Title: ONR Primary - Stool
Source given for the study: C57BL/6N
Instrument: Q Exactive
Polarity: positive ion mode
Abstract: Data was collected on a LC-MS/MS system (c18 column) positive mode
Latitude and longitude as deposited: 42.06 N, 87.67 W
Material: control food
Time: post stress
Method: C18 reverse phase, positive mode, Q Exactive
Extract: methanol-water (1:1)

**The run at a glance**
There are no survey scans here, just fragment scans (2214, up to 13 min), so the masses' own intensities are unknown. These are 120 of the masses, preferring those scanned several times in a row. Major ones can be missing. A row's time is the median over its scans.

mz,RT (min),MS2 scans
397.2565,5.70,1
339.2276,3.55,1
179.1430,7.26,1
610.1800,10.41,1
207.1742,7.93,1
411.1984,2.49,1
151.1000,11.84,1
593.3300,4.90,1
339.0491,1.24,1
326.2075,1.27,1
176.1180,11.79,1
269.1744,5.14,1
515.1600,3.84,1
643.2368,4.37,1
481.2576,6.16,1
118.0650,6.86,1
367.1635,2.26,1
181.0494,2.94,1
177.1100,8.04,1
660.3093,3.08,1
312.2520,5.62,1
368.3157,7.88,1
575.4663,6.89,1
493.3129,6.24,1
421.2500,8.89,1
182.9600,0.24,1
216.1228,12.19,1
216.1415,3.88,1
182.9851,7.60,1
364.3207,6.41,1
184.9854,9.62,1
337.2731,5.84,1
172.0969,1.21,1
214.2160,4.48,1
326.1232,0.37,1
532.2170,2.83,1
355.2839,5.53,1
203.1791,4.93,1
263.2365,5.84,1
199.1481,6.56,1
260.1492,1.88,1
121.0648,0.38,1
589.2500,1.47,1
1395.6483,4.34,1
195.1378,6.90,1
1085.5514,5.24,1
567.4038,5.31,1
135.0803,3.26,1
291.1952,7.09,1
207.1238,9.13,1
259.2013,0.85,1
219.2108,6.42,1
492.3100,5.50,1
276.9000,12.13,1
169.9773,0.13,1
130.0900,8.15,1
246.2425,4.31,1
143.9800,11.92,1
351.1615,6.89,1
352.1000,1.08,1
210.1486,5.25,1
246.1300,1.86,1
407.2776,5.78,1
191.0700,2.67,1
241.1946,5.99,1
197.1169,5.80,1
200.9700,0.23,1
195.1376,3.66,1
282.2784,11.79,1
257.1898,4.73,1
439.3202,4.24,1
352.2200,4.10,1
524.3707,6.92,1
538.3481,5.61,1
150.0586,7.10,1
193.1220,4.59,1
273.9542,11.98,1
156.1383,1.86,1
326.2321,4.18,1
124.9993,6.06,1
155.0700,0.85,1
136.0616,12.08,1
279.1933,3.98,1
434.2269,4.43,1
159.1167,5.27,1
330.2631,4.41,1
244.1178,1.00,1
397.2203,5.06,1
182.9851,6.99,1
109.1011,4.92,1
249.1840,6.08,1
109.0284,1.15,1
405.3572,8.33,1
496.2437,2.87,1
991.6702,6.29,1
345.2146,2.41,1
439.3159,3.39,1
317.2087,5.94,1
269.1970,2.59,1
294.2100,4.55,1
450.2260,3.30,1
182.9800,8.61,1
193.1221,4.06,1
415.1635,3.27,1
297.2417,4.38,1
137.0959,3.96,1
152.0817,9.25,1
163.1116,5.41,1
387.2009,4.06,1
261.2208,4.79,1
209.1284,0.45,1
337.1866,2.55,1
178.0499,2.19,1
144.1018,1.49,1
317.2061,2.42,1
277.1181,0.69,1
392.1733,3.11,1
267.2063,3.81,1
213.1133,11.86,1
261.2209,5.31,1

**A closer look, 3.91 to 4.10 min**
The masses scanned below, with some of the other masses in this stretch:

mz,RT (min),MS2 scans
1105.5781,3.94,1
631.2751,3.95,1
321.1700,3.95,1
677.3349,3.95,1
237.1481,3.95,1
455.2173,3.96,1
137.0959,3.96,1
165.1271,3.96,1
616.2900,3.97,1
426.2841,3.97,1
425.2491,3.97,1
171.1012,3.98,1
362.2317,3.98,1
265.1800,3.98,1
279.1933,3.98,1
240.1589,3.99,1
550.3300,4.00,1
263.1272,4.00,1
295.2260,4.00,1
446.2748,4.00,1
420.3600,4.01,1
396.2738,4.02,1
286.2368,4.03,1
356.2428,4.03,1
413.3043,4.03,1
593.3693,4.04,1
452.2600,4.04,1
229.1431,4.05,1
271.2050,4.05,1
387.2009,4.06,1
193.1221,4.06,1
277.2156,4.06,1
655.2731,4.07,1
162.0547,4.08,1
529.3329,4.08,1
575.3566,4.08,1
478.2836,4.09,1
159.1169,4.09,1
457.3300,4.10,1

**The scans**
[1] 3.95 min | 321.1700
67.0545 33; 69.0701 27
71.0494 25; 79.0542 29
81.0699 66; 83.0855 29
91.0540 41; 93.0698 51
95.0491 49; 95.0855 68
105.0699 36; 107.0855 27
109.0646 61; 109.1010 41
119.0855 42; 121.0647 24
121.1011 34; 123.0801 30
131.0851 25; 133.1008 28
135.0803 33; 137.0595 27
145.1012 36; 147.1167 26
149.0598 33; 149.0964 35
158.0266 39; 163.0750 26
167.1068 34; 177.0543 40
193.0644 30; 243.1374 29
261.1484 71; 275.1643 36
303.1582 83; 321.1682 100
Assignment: The ion is C18H25O5+.
Annotated peaks:
  321.1682 = C18H25O5+ precursor
  303.1582 = C18H23O4+ loss of H2O
  275.1643 = C17H23O3+ loss of CH2O2
  261.1484 = C16H21O3+ loss of C2H4O2
  243.1374 = C16H19O2+ loss of C2H6O3
  177.0543 = C10H9O3+ loss of C8H16O2
  167.1068 = C10H15O2+ loss of C8H10O3
  163.0750 = C10H11O2+ loss of C8H14O3
  149.0964 = C10H13O+ loss of C8H12O4
  149.0598 = C9H9O2+ loss of C9H16O3
  147.1167 = C11H15+ loss of C7H10O5
  145.1012 = C11H13+ loss of C7H12O5
  137.0595 = C8H9O2+ loss of C10H16O3
  135.0803 = C9H11O+ loss of C9H14O4
  133.1008 = C10H13+ loss of C8H12O5
  131.0851 = C10H11+ loss of C8H14O5
  123.0801 = C8H11O+ loss of C10H14O4
  121.1011 = C9H13+
  121.0647 = C8H9O+
  119.0855 = C9H11+
  109.1010 = C8H13+
  109.0646 = C7H9O+
  107.0855 = C8H11+
  105.0699 = C8H9+
  95.0855 = C7H11+
  95.0491 = C6H7O+
  93.0698 = C7H9+
  91.0540 = C7H7+
  83.0855 = C6H11+
  81.0699 = C6H9+
  79.0542 = C6H7+
  71.0494 = C4H7O+
  69.0701 = C5H9+
  67.0545 = C5H7+

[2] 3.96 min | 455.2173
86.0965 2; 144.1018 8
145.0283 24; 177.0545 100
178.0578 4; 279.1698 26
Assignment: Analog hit: Diferuloyl putrescine | COc1cc(C=CC(=O)NCCCCNC(=O)C=Cc2ccc(O)c(OC)c2)ccc1O | [M+H]+ | delta +14.0157 | +CH2. (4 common, 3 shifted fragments) So [M+H]+ of C25H30N2O6. Suggests one more CH2 (methylated form or homolog). Treat the relationship as a lead only.
Annotated peaks:
  279.1698 = C15H23N2O3+ loss of C10H8O3
  177.0545 = C10H9O3+
  145.0283 = C9H5O2+

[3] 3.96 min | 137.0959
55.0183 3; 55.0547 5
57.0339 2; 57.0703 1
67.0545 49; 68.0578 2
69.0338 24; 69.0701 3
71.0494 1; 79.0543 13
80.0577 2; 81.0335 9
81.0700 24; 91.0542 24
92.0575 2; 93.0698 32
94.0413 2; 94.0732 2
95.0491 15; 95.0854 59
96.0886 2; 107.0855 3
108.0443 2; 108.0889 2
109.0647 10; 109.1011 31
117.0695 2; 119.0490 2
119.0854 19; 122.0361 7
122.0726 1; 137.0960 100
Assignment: The ion is C9H13O+.
Annotated peaks:
  137.0960 = C9H13O+ precursor
  119.0854 = C9H11+ loss of H2O
  109.1011 = C8H13+ loss of CO
  109.0647 = C7H9O+ loss of C2H4
  107.0855 = C8H11+ loss of CH2O
  95.0854 = C7H11+ loss of C2H2O
  95.0491 = C6H7O+ loss of C3H6
  93.0698 = C7H9+ loss of C2H4O
  91.0542 = C7H7+ loss of C2H6O
  81.0700 = C6H9+ loss of C3H4O
  81.0335 = C5H5O+ loss of C4H8
  79.0543 = C6H7+ loss of C3H6O
  69.0701 = C5H9+ loss of C4H4O
  69.0338 = C4H5O+ loss of C5H8
  67.0545 = C5H7+ loss of C4H6O
  55.0547 = C4H7+ loss of C5H6O
  55.0183 = C3H3O+ loss of C6H10

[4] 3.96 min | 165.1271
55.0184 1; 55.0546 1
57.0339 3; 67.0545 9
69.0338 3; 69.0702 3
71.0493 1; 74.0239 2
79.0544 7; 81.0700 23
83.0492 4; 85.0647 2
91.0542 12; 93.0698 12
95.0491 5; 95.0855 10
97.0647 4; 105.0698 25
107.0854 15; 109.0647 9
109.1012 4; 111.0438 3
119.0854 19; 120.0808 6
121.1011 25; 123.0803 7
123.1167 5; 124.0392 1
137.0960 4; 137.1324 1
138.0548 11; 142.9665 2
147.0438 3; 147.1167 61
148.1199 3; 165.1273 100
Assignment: Level 4: C11H17O+.
Annotated peaks:
  165.1273 = C11H17O+ precursor
  147.1167 = C11H15+ loss of H2O
  137.0960 = C9H13O+ loss of C2H4
  123.1167 = C9H15+ loss of C2H2O
  123.0803 = C8H11O+ loss of C3H6
  121.1011 = C9H13+ loss of C2H4O
  119.0854 = C9H11+ loss of C2H6O
  109.1012 = C8H13+ loss of C3H4O
  109.0647 = C7H9O+ loss of C4H8
  107.0854 = C8H11+ loss of C3H6O
  105.0698 = C8H9+ loss of C3H8O
  97.0647 = C6H9O+ loss of C5H8
  95.0855 = C7H11+ loss of C4H6O
  95.0491 = C6H7O+ loss of C5H10
  93.0698 = C7H9+ loss of C4H8O
  91.0542 = C7H7+ loss of C4H10O
  83.0492 = C5H7O+ loss of C6H10
  81.0700 = C6H9+ loss of C5H8O
  79.0544 = C6H7+ loss of C5H10O
  69.0702 = C5H9+ loss of C6H8O
  69.0338 = C4H5O+ loss of C7H12
  67.0545 = C5H7+ loss of C6H10O
  57.0339 = C3H5O+ loss of C8H12

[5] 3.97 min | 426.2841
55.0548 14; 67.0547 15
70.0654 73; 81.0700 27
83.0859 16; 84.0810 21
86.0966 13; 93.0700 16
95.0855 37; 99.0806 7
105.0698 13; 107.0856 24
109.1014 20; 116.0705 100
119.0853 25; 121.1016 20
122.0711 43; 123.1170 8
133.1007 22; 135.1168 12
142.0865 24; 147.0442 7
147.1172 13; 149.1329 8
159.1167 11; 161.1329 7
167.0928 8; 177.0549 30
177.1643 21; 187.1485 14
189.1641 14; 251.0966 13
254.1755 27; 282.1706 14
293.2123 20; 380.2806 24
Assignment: The ion is C23H40NO6+.
Annotated peaks:
  380.2806 = C22H38NO4+ loss of CH2O2
  293.2123 = C18H29O3+ loss of C5H11NO3
  282.1706 = C15H24NO4+ loss of C8H16O2
  254.1755 = C14H24NO3+ loss of C9H16O3
  189.1641 = C14H21+
  187.1485 = C14H19+
  177.1643 = C13H21+
  177.0549 = C10H9O3+
  161.1329 = C12H17+
  159.1167 = C12H15+
  149.1329 = C11H17+
  147.1172 = C11H15+
  147.0442 = C9H7O2+
  142.0865 = C7H12NO2+
  135.1168 = C10H15+
  133.1007 = C10H13+
  123.1170 = C9H15+
  121.1016 = C9H13+
  119.0853 = C9H11+
  116.0705 = C5H10NO2+
  109.1014 = C8H13+
  107.0856 = C8H11+
  105.0698 = C8H9+
  99.0806 = C6H11O+
  95.0855 = C7H11+
  93.0700 = C7H9+
  86.0966 = C5H12N+
  84.0810 = C5H10N+
  83.0859 = C6H11+
  81.0700 = C6H9+
  70.0654 = C4H8N+
  67.0547 = C5H7+
  55.0548 = C4H7+

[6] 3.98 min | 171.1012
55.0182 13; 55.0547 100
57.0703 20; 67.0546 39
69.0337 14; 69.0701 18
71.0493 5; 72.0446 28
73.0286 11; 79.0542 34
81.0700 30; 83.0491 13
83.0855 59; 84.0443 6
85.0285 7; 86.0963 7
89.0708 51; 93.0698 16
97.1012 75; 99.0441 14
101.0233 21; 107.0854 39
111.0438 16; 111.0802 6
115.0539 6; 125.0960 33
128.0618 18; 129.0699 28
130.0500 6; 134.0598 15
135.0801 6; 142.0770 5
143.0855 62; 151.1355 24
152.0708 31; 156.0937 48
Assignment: The ion is C9H15O3+. Likely class: Lactones.
Annotated peaks:
  135.0801 = C9H11O+ loss of 2 H2O
  125.0960 = C8H13O+ loss of CH2O2
  111.0802 = C7H11O+ loss of C2H4O2
  111.0438 = C6H7O2+ loss of C3H8O
  107.0854 = C8H11+ loss of CH2O2 + H2O
  101.0233 = C4H5O3+ loss of C5H10
  99.0441 = C5H7O2+ loss of C4H8O
  97.1012 = C7H13+ loss of C2H2O3
  93.0698 = C7H9+ loss of C2H6O3
  85.0285 = C4H5O2+ loss of C5H10O
  83.0855 = C6H11+ loss of C3H4O3
  83.0491 = C5H7O+ loss of C4H8O2
  81.0700 = C6H9+ loss of C3H6O3
  79.0542 = C6H7+ loss of C3H8O3
  73.0286 = C3H5O2+ loss of C6H10O
  71.0493 = C4H7O+ loss of C5H8O2
  69.0701 = C5H9+ loss of C4H6O3
  69.0337 = C4H5O+ loss of C5H10O2
  67.0546 = C5H7+ loss of C4H8O3
  57.0703 = C4H9+ loss of C5H6O3
  55.0547 = C4H7+ loss of C5H8O3
  55.0182 = C3H3O+ loss of C6H12O2

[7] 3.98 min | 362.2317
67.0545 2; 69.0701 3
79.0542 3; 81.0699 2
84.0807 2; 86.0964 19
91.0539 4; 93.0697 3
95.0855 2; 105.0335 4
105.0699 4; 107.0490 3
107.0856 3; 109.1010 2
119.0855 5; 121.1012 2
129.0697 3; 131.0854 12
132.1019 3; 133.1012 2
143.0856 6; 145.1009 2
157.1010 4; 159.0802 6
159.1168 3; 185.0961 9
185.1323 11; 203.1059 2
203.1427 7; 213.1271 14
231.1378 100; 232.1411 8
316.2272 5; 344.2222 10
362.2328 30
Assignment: C21H32NO4+; most likely C21H31NO4 as [M+H]+. No structure assigned.
Annotated peaks:
  362.2328 = C21H32NO4+ precursor
  344.2222 = C21H30NO3+ loss of H2O
  316.2272 = C20H30NO2+ loss of CH2O2
  231.1378 = C15H19O2+ loss of C6H13NO2
  213.1271 = C15H17O+ loss of C6H15NO3
  203.1427 = C14H19O+ loss of C7H13NO3
  185.1323 = C14H17+ loss of C7H15NO4
  185.0961 = C13H13O+ loss of C8H19NO3
  159.0802 = C11H11O+
  157.1010 = C12H13+
  143.0856 = C11H11+
  131.0854 = C10H11+
  119.0855 = C9H11+
  105.0335 = C7H5O+
  91.0539 = C7H7+
  86.0964 = C5H12N+

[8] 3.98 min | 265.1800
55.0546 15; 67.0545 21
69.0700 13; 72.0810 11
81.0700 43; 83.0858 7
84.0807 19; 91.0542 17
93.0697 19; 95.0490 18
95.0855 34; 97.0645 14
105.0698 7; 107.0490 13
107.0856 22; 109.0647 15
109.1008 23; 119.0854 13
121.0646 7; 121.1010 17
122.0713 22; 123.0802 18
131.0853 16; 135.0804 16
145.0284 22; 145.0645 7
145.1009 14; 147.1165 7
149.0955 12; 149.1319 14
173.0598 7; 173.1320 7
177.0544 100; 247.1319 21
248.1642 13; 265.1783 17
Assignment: Fragments with one fitting formula: 173.1320 C13H17+, 149.1319 C11H17+, 147.1165 C11H15+, 145.1009 C11H13+, 135.0804 C9H11O+, 131.0853 C10H11+, 121.1010 C9H13+, 121.0646 C8H9O+, 119.0854 C9H11+, 109.1008 C8H13+, 109.0647 C7H9O+, 107.0856 C8H11+, 107.0490 C7H7O+, 105.0698 C8H9+, 95.0855 C7H11+, 95.0490 C6H7O+, 93.0697 C7H9+, 91.0542 C7H7+, 84.0807 C5H10N+, 83.0858 C6H11+, 81.0700 C6H9+, 72.0810 C4H10N+, 69.0700 C5H9+, 67.0545 C5H7+, 55.0546 C4H7+. Formula: undetermined. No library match.

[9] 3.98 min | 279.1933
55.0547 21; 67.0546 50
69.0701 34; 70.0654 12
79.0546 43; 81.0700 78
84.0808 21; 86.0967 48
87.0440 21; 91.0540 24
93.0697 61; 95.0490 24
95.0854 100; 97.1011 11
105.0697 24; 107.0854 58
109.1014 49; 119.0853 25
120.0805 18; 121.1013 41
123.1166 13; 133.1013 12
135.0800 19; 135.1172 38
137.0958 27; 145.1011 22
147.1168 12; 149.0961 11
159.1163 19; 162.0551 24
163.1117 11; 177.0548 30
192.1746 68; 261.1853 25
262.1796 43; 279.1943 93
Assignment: Fragments with one fitting formula: 159.1163 C12H15+, 123.1166 C9H15+, 119.0853 C9H11+, 109.1014 C8H13+, 97.1011 C7H13+, 95.0854 C7H11+, 87.0440 C4H7O2+, 86.0967 C5H12N+, 84.0808 C5H10N+, 81.0700 C6H9+, 79.0546 C6H7+, 70.0654 C4H8N+, 69.0701 C5H9+, 67.0546 C5H7+, 55.0547 C4H7+. Formula: undetermined. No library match.

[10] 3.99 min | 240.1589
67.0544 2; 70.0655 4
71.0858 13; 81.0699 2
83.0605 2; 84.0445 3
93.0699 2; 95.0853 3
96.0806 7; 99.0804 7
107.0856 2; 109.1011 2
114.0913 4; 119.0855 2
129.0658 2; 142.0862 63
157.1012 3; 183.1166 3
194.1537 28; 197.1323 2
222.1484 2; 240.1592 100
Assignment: C13H22NO3+; most likely C13H21NO3 as [M+H]+. No structure assigned. Likely class: Carboxylic acids and derivatives.
Annotated peaks:
  240.1592 = C13H22NO3+ precursor
  194.1537 = C12H20NO+ loss of CH2O2
  157.1012 = C12H13+
  142.0862 = C7H12NO2+ loss of C6H10O
  114.0913 = C6H12NO+ loss of C7H10O2
  99.0804 = C6H11O+ loss of C7H11NO2
  96.0806 = C6H10N+ loss of C7H12O3
  95.0853 = C7H11+ loss of C6H11NO3
  84.0445 = C4H6NO+ loss of C9H16O2
  71.0858 = C5H11+ loss of C8H11NO3
  70.0655 = C4H8N+ loss of C9H14O3

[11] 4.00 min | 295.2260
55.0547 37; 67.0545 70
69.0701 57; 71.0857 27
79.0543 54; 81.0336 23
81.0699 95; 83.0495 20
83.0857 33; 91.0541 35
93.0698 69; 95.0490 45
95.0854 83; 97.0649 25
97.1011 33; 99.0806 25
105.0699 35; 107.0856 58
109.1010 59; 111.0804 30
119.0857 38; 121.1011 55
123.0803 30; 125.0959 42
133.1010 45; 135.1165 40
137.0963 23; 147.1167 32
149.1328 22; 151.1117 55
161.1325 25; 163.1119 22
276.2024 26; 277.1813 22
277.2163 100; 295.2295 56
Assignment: C18H30O3, seen as [M+H]+: FA 18:3;O. The places of the oxygens and of any double bond are not determined. Belongs to fatty acid.
Annotated peaks:
  295.2295 = C18H31O3+ precursor
  277.2163 = C18H29O2+ loss of H2O
  163.1119 = C11H15O+ loss of C7H16O2
  161.1325 = C12H17+ loss of C6H14O3
  151.1117 = C10H15O+ loss of C8H16O2
  149.1328 = C11H17+ loss of C7H14O3
  147.1167 = C11H15+ loss of C7H16O3
  137.0963 = C9H13O+ loss of C9H18O2
  135.1165 = C10H15+ loss of C8H16O3
  133.1010 = C10H13+ loss of C8H18O3
  125.0959 = C8H13O+ loss of C10H18O2
  123.0803 = C8H11O+ loss of C10H20O2
  121.1011 = C9H13+ loss of C9H18O3
  119.0857 = C9H11+ loss of C9H20O3
  109.1010 = C8H13+ loss of C10H18O3
  107.0856 = C8H11+ loss of C10H20O3
  105.0699 = C8H9+ loss of C10H22O3
  99.0806 = C6H11O+ loss of C12H20O2
  97.1011 = C7H13+ loss of C11H18O3
  97.0649 = C6H9O+ loss of C12H22O2
  95.0854 = C7H11+
  95.0490 = C6H7O+
  93.0698 = C7H9+
  91.0541 = C7H7+
  83.0857 = C6H11+
  83.0495 = C5H7O+
  81.0699 = C6H9+
  81.0336 = C5H5O+
  79.0543 = C6H7+
  71.0857 = C5H11+
  69.0701 = C5H9+
  67.0545 = C5H7+
  55.0547 = C4H7+

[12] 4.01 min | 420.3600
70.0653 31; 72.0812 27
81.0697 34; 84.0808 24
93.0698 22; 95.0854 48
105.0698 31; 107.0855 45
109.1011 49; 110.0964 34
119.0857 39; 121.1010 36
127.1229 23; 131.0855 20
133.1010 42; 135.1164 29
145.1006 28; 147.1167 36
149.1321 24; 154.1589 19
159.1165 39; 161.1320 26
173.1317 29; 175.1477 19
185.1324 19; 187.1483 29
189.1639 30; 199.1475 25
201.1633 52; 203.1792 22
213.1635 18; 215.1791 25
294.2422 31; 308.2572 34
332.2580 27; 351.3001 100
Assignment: Fragments with one fitting formula: 173.1317 C13H17+, 161.1320 C12H17+, 159.1165 C12H15+, 154.1589 C10H20N+, 149.1321 C11H17+, 147.1167 C11H15+, 145.1006 C11H13+, 135.1164 C10H15+, 133.1010 C10H13+, 131.0855 C10H11+, 127.1229 C7H15N2+, 121.1010 C9H13+, 119.0857 C9H11+, 110.0964 C7H12N+, 109.1011 C8H13+, 107.0855 C8H11+, 105.0698 C8H9+, 95.0854 C7H11+, 93.0698 C7H9+, 84.0808 C5H10N+, 81.0697 C6H9+, 72.0812 C4H10N+, 70.0653 C4H8N+. Formula: undetermined. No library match.

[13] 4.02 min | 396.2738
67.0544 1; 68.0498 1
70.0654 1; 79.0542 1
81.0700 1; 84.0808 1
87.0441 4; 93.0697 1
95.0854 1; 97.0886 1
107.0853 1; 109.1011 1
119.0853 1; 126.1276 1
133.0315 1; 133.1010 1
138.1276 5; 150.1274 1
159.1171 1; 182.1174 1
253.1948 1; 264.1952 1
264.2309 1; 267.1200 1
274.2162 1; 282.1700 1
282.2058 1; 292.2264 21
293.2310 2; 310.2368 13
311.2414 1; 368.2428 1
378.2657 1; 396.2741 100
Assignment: Tentative composition C22H38NO5+.
Annotated peaks:
  396.2741 = C22H38NO5+ precursor
  368.2428 = C20H34NO5+ loss of C2H4
  310.2368 = C18H32NO3+ loss of C4H6O2
  292.2264 = C18H30NO2+ loss of C4H8O3
  264.1952 = C16H26NO2+ loss of C6H12O3
  253.1948 = C19H25+
  182.1174 = C10H16NO2+
  138.1276 = C9H16N+
  109.1011 = C8H13+
  95.0854 = C7H11+
  87.0441 = C4H7O2+
  84.0808 = C5H10N+
  68.0498 = C4H6N+
  67.0544 = C5H7+

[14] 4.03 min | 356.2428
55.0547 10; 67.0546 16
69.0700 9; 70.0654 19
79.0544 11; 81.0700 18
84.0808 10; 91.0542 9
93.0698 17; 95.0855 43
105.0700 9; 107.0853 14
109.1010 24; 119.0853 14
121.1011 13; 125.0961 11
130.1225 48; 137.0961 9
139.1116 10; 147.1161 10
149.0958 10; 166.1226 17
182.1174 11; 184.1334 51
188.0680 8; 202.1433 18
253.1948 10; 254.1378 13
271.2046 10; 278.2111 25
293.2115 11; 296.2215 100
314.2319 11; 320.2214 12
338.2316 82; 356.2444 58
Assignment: The ion is C19H34NO5+.
Annotated peaks:
  356.2444 = C19H34NO5+ precursor
  338.2316 = C19H32NO4+ loss of H2O
  320.2214 = C19H30NO3+ loss of 2 H2O
  314.2319 = C17H32NO4+ loss of C2H2O
  296.2215 = C17H30NO3+ loss of C2H4O2
  293.2115 = C18H29O3+ loss of CH5NO2
  278.2111 = C17H28NO2+ loss of C2H6O3
  254.1378 = C13H20NO4+ loss of C6H14O
  202.1433 = C10H20NO3+ loss of C9H14O2
  184.1334 = C10H18NO2+ loss of C9H16O3
  182.1174 = C10H16NO2+ loss of C9H18O3
  166.1226 = C10H16NO+ loss of C9H18O4
  149.0958 = C10H13O+
  147.1161 = C11H15+
  139.1116 = C9H15O+
  137.0961 = C9H13O+
  130.1225 = C7H16NO+
  125.0961 = C8H13O+
  121.1011 = C9H13+
  119.0853 = C9H11+
  109.1010 = C8H13+
  107.0853 = C8H11+
  105.0700 = C8H9+
  95.0855 = C7H11+
  93.0698 = C7H9+
  91.0542 = C7H7+
  84.0808 = C5H10N+
  81.0700 = C6H9+
  79.0544 = C6H7+
  70.0654 = C4H8N+
  69.0700 = C5H9+
  67.0546 = C5H7+
  55.0547 = C4H7+

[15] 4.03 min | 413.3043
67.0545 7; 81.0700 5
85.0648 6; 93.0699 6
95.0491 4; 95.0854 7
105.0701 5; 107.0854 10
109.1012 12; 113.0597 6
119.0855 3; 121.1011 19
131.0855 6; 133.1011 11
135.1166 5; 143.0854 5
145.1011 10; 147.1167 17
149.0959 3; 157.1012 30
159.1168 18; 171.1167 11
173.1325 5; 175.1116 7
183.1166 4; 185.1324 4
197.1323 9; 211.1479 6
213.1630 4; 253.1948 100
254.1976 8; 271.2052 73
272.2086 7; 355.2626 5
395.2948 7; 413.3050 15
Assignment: The ion is C27H41O3+. Likely class: Steroids and steroid derivatives.
Annotated peaks:
  413.3050 = C27H41O3+ precursor
  395.2948 = C27H39O2+ loss of H2O
  355.2626 = C24H35O2+ loss of C3H6O
  271.2052 = C19H27O+ loss of C8H14O2
  253.1948 = C19H25+ loss of C8H16O3
  211.1479 = C16H19+
  197.1323 = C15H17+
  183.1166 = C14H15+
  175.1116 = C12H15O+
  173.1325 = C13H17+
  171.1167 = C13H15+
  159.1168 = C12H15+
  157.1012 = C12H13+
  147.1167 = C11H15+
  145.1011 = C11H13+
  143.0854 = C11H11+
  135.1166 = C10H15+
  133.1011 = C10H13+
  131.0855 = C10H11+
  121.1011 = C9H13+
  113.0597 = C6H9O2+
  109.1012 = C8H13+
  107.0854 = C8H11+
  105.0701 = C8H9+
  95.0854 = C7H11+
  95.0491 = C6H7O+
  93.0699 = C7H9+
  85.0648 = C5H9O+
  81.0700 = C6H9+
  67.0545 = C5H7+

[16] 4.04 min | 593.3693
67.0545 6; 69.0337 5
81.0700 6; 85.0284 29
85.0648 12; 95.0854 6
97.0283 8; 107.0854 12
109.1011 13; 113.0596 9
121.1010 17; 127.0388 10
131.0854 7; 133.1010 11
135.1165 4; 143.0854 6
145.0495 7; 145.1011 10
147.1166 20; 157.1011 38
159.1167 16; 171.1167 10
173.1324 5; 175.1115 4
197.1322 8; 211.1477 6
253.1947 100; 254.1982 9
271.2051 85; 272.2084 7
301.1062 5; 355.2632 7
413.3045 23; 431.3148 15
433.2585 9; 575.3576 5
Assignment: C33H53O9+; most likely C33H52O9 as [M+H]+. No structure assigned. Likely class: Steroids and steroid derivatives.
Annotated peaks:
  575.3576 = C33H51O8+ loss of H2O
  433.2585 = C25H37O6+ loss of C8H16O3
  431.3148 = C27H43O4+ loss of C6H10O5
  413.3045 = C27H41O3+ loss of C6H12O6
  355.2632 = C24H35O2+
  301.1062 = C17H17O5+
  271.2051 = C19H27O+
  253.1947 = C19H25+
  211.1477 = C16H19+
  197.1322 = C15H17+
  175.1115 = C12H15O+
  173.1324 = C13H17+
  171.1167 = C13H15+
  159.1167 = C12H15+
  157.1011 = C12H13+
  147.1166 = C11H15+
  145.1011 = C11H13+
  145.0495 = C6H9O4+
  143.0854 = C11H11+
  135.1165 = C10H15+
  133.1010 = C10H13+
  131.0854 = C10H11+
  127.0388 = C6H7O3+
  121.1010 = C9H13+
  113.0596 = C6H9O2+
  109.1011 = C8H13+
  107.0854 = C8H11+
  97.0283 = C5H5O2+
  95.0854 = C7H11+
  85.0648 = C5H9O+
  85.0284 = C4H5O2+
  81.0700 = C6H9+
  69.0337 = C4H5O+
  67.0545 = C5H7+

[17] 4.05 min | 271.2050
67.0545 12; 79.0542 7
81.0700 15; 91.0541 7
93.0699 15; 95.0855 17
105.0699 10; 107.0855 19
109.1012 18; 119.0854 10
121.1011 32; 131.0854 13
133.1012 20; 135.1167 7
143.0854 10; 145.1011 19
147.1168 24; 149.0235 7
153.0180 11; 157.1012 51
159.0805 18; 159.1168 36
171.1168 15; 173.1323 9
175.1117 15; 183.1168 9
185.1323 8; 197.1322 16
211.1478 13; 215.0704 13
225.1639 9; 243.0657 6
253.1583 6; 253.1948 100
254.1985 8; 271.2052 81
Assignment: The ion is C19H27O+. Likely class: Steroids and steroid derivatives.
Annotated peaks:
  271.2052 = C19H27O+ precursor
  253.1948 = C19H25+ loss of H2O
  225.1639 = C17H21+ loss of C2H6O
  211.1478 = C16H19+ loss of C3H8O
  197.1322 = C15H17+ loss of C4H10O
  185.1323 = C14H17+ loss of C5H10O
  183.1168 = C14H15+ loss of C5H12O
  175.1117 = C12H15O+ loss of C7H12
  173.1323 = C13H17+ loss of C6H10O
  171.1168 = C13H15+ loss of C6H12O
  159.1168 = C12H15+ loss of C7H12O
  159.0805 = C11H11O+ loss of C8H16
  157.1012 = C12H13+ loss of C7H14O
  147.1168 = C11H15+ loss of C8H12O
  145.1011 = C11H13+ loss of C8H14O
  143.0854 = C11H11+ loss of C8H16O
  135.1167 = C10H15+ loss of C9H12O
  133.1012 = C10H13+ loss of C9H14O
  131.0854 = C10H11+ loss of C9H16O
  121.1011 = C9H13+ loss of C10H14O
  119.0854 = C9H11+ loss of C10H16O
  109.1012 = C8H13+ loss of C11H14O
  107.0855 = C8H11+ loss of C11H16O
  105.0699 = C8H9+ loss of C11H18O
  95.0855 = C7H11+ loss of C12H16O
  93.0699 = C7H9+ loss of C12H18O
  91.0541 = C7H7+ loss of C12H20O
  81.0700 = C6H9+ loss of C13H18O
  79.0542 = C6H7+ loss of C13H20O
  67.0545 = C5H7+

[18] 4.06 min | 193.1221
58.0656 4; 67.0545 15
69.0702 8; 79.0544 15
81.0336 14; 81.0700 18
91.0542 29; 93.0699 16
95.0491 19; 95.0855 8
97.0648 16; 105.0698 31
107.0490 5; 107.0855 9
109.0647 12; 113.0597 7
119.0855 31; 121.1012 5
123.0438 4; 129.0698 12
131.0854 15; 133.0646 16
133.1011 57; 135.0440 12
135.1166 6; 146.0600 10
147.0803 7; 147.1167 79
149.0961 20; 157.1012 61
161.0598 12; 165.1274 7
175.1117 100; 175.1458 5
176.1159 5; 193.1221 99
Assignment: The ion is C12H17O2+.
Annotated peaks:
  193.1221 = C12H17O2+ precursor
  175.1117 = C12H15O+ loss of H2O
  165.1274 = C11H17O+ loss of CO
  157.1012 = C12H13+ loss of 2 H2O
  149.0961 = C10H13O+ loss of C2H4O
  147.1167 = C11H15+ loss of CH2O2
  147.0803 = C10H11O+ loss of C2H6O
  135.1166 = C10H15+ loss of C2H2O2
  135.0440 = C8H7O2+ loss of C4H10
  133.1011 = C10H13+ loss of C2H4O2
  133.0646 = C9H9O+ loss of C3H8O
  131.0854 = C10H11+ loss of C2H6O2
  129.0698 = C10H9+
  123.0438 = C7H7O2+ loss of C5H10
  121.1012 = C9H13+ loss of C3H4O2
  119.0855 = C9H11+ loss of C3H6O2
  113.0597 = C6H9O2+ loss of C6H8
  109.0647 = C7H9O+ loss of C5H8O
  107.0855 = C8H11+ loss of C4H6O2
  107.0490 = C7H7O+ loss of C5H10O
  105.0698 = C8H9+ loss of C4H8O2
  97.0648 = C6H9O+ loss of C6H8O
  95.0855 = C7H11+ loss of C5H6O2
  95.0491 = C6H7O+ loss of C6H10O
  93.0699 = C7H9+ loss of C5H8O2
  91.0542 = C7H7+ loss of C5H10O2
  81.0700 = C6H9+ loss of C6H8O2
  81.0336 = C5H5O+ loss of C7H12O
  79.0544 = C6H7+ loss of C6H10O2
  69.0702 = C5H9+ loss of C7H8O2
  67.0545 = C5H7+ loss of C7H10O2

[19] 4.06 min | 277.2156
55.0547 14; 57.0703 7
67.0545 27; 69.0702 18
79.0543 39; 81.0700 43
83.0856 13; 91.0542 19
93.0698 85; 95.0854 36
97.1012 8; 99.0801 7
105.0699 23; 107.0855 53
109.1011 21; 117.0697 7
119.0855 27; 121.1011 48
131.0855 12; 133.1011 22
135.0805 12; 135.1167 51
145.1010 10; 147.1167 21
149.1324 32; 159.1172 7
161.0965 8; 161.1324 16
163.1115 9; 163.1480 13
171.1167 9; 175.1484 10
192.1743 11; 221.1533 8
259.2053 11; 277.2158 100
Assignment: The ion is C18H29O2+.
Annotated peaks:
  277.2158 = C18H29O2+ precursor
  259.2053 = C18H27O+ loss of H2O
  221.1533 = C14H21O2+ loss of C4H8
  175.1484 = C13H19+ loss of C5H10O2
  163.1480 = C12H19+ loss of C6H10O2
  163.1115 = C11H15O+ loss of C7H14O
  161.1324 = C12H17+ loss of C6H12O2
  161.0965 = C11H13O+ loss of C7H16O
  159.1172 = C12H15+ loss of C6H14O2
  149.1324 = C11H17+ loss of C7H12O2
  147.1167 = C11H15+ loss of C7H14O2
  145.1010 = C11H13+ loss of C7H16O2
  135.1167 = C10H15+ loss of C8H14O2
  135.0805 = C9H11O+ loss of C9H18O
  133.1011 = C10H13+ loss of C8H16O2
  131.0855 = C10H11+ loss of C8H18O2
  121.1011 = C9H13+ loss of C9H16O2
  119.0855 = C9H11+ loss of C9H18O2
  117.0697 = C9H9+ loss of C9H20O2
  109.1011 = C8H13+ loss of C10H16O2
  107.0855 = C8H11+ loss of C10H18O2
  105.0699 = C8H9+ loss of C10H20O2
  99.0801 = C6H11O+ loss of C12H18O
  97.1012 = C7H13+ loss of C11H16O2
  95.0854 = C7H11+ loss of C11H18O2
  93.0698 = C7H9+ loss of C11H20O2
  91.0542 = C7H7+ loss of C11H22O2
  83.0856 = C6H11+ loss of C12H18O2
  81.0700 = C6H9+ loss of C12H20O2
  79.0543 = C6H7+ loss of C12H22O2
  69.0702 = C5H9+
  67.0545 = C5H7+
  57.0703 = C4H9+
  55.0547 = C4H7+

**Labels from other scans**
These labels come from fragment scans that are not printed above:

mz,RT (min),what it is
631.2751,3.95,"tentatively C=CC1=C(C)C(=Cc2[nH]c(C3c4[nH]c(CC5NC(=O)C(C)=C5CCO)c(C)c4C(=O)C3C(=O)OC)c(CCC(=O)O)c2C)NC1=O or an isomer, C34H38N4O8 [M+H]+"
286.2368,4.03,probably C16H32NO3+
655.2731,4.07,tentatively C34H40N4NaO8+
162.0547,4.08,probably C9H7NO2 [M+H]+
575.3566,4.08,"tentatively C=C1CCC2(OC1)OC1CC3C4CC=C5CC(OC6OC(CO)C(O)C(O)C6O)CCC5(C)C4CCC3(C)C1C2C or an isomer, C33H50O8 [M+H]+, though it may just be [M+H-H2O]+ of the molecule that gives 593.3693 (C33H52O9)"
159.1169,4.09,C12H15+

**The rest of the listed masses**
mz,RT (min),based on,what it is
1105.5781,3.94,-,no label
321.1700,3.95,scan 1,C18H25O5+
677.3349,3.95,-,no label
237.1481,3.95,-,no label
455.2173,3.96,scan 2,probably C25H30N2O6 [M+H]+
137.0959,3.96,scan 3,C9H13O+
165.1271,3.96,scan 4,C11H17O+
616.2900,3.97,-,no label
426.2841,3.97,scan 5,C23H40NO6+
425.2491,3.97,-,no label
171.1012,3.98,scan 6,C9H15O3+
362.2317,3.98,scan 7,probably C21H31NO4 [M+H]+
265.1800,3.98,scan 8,no label
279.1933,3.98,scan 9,no label
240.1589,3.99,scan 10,probably C13H21NO3 [M+H]+
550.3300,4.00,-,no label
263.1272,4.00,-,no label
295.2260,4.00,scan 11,"putatively FA 18:3;O, C18H30O3 [M+H]+"
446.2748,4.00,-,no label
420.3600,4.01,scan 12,no label
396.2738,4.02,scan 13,tentatively C22H38NO5+
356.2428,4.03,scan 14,C19H34NO5+
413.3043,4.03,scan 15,C27H41O3+
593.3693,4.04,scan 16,probably C33H52O9 [M+H]+
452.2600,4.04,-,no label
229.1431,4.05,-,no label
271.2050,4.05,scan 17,C19H27O+
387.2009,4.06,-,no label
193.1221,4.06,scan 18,C12H17O2+
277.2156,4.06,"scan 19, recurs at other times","C18H29O2+ (perhaps background, or a peak's tail)"
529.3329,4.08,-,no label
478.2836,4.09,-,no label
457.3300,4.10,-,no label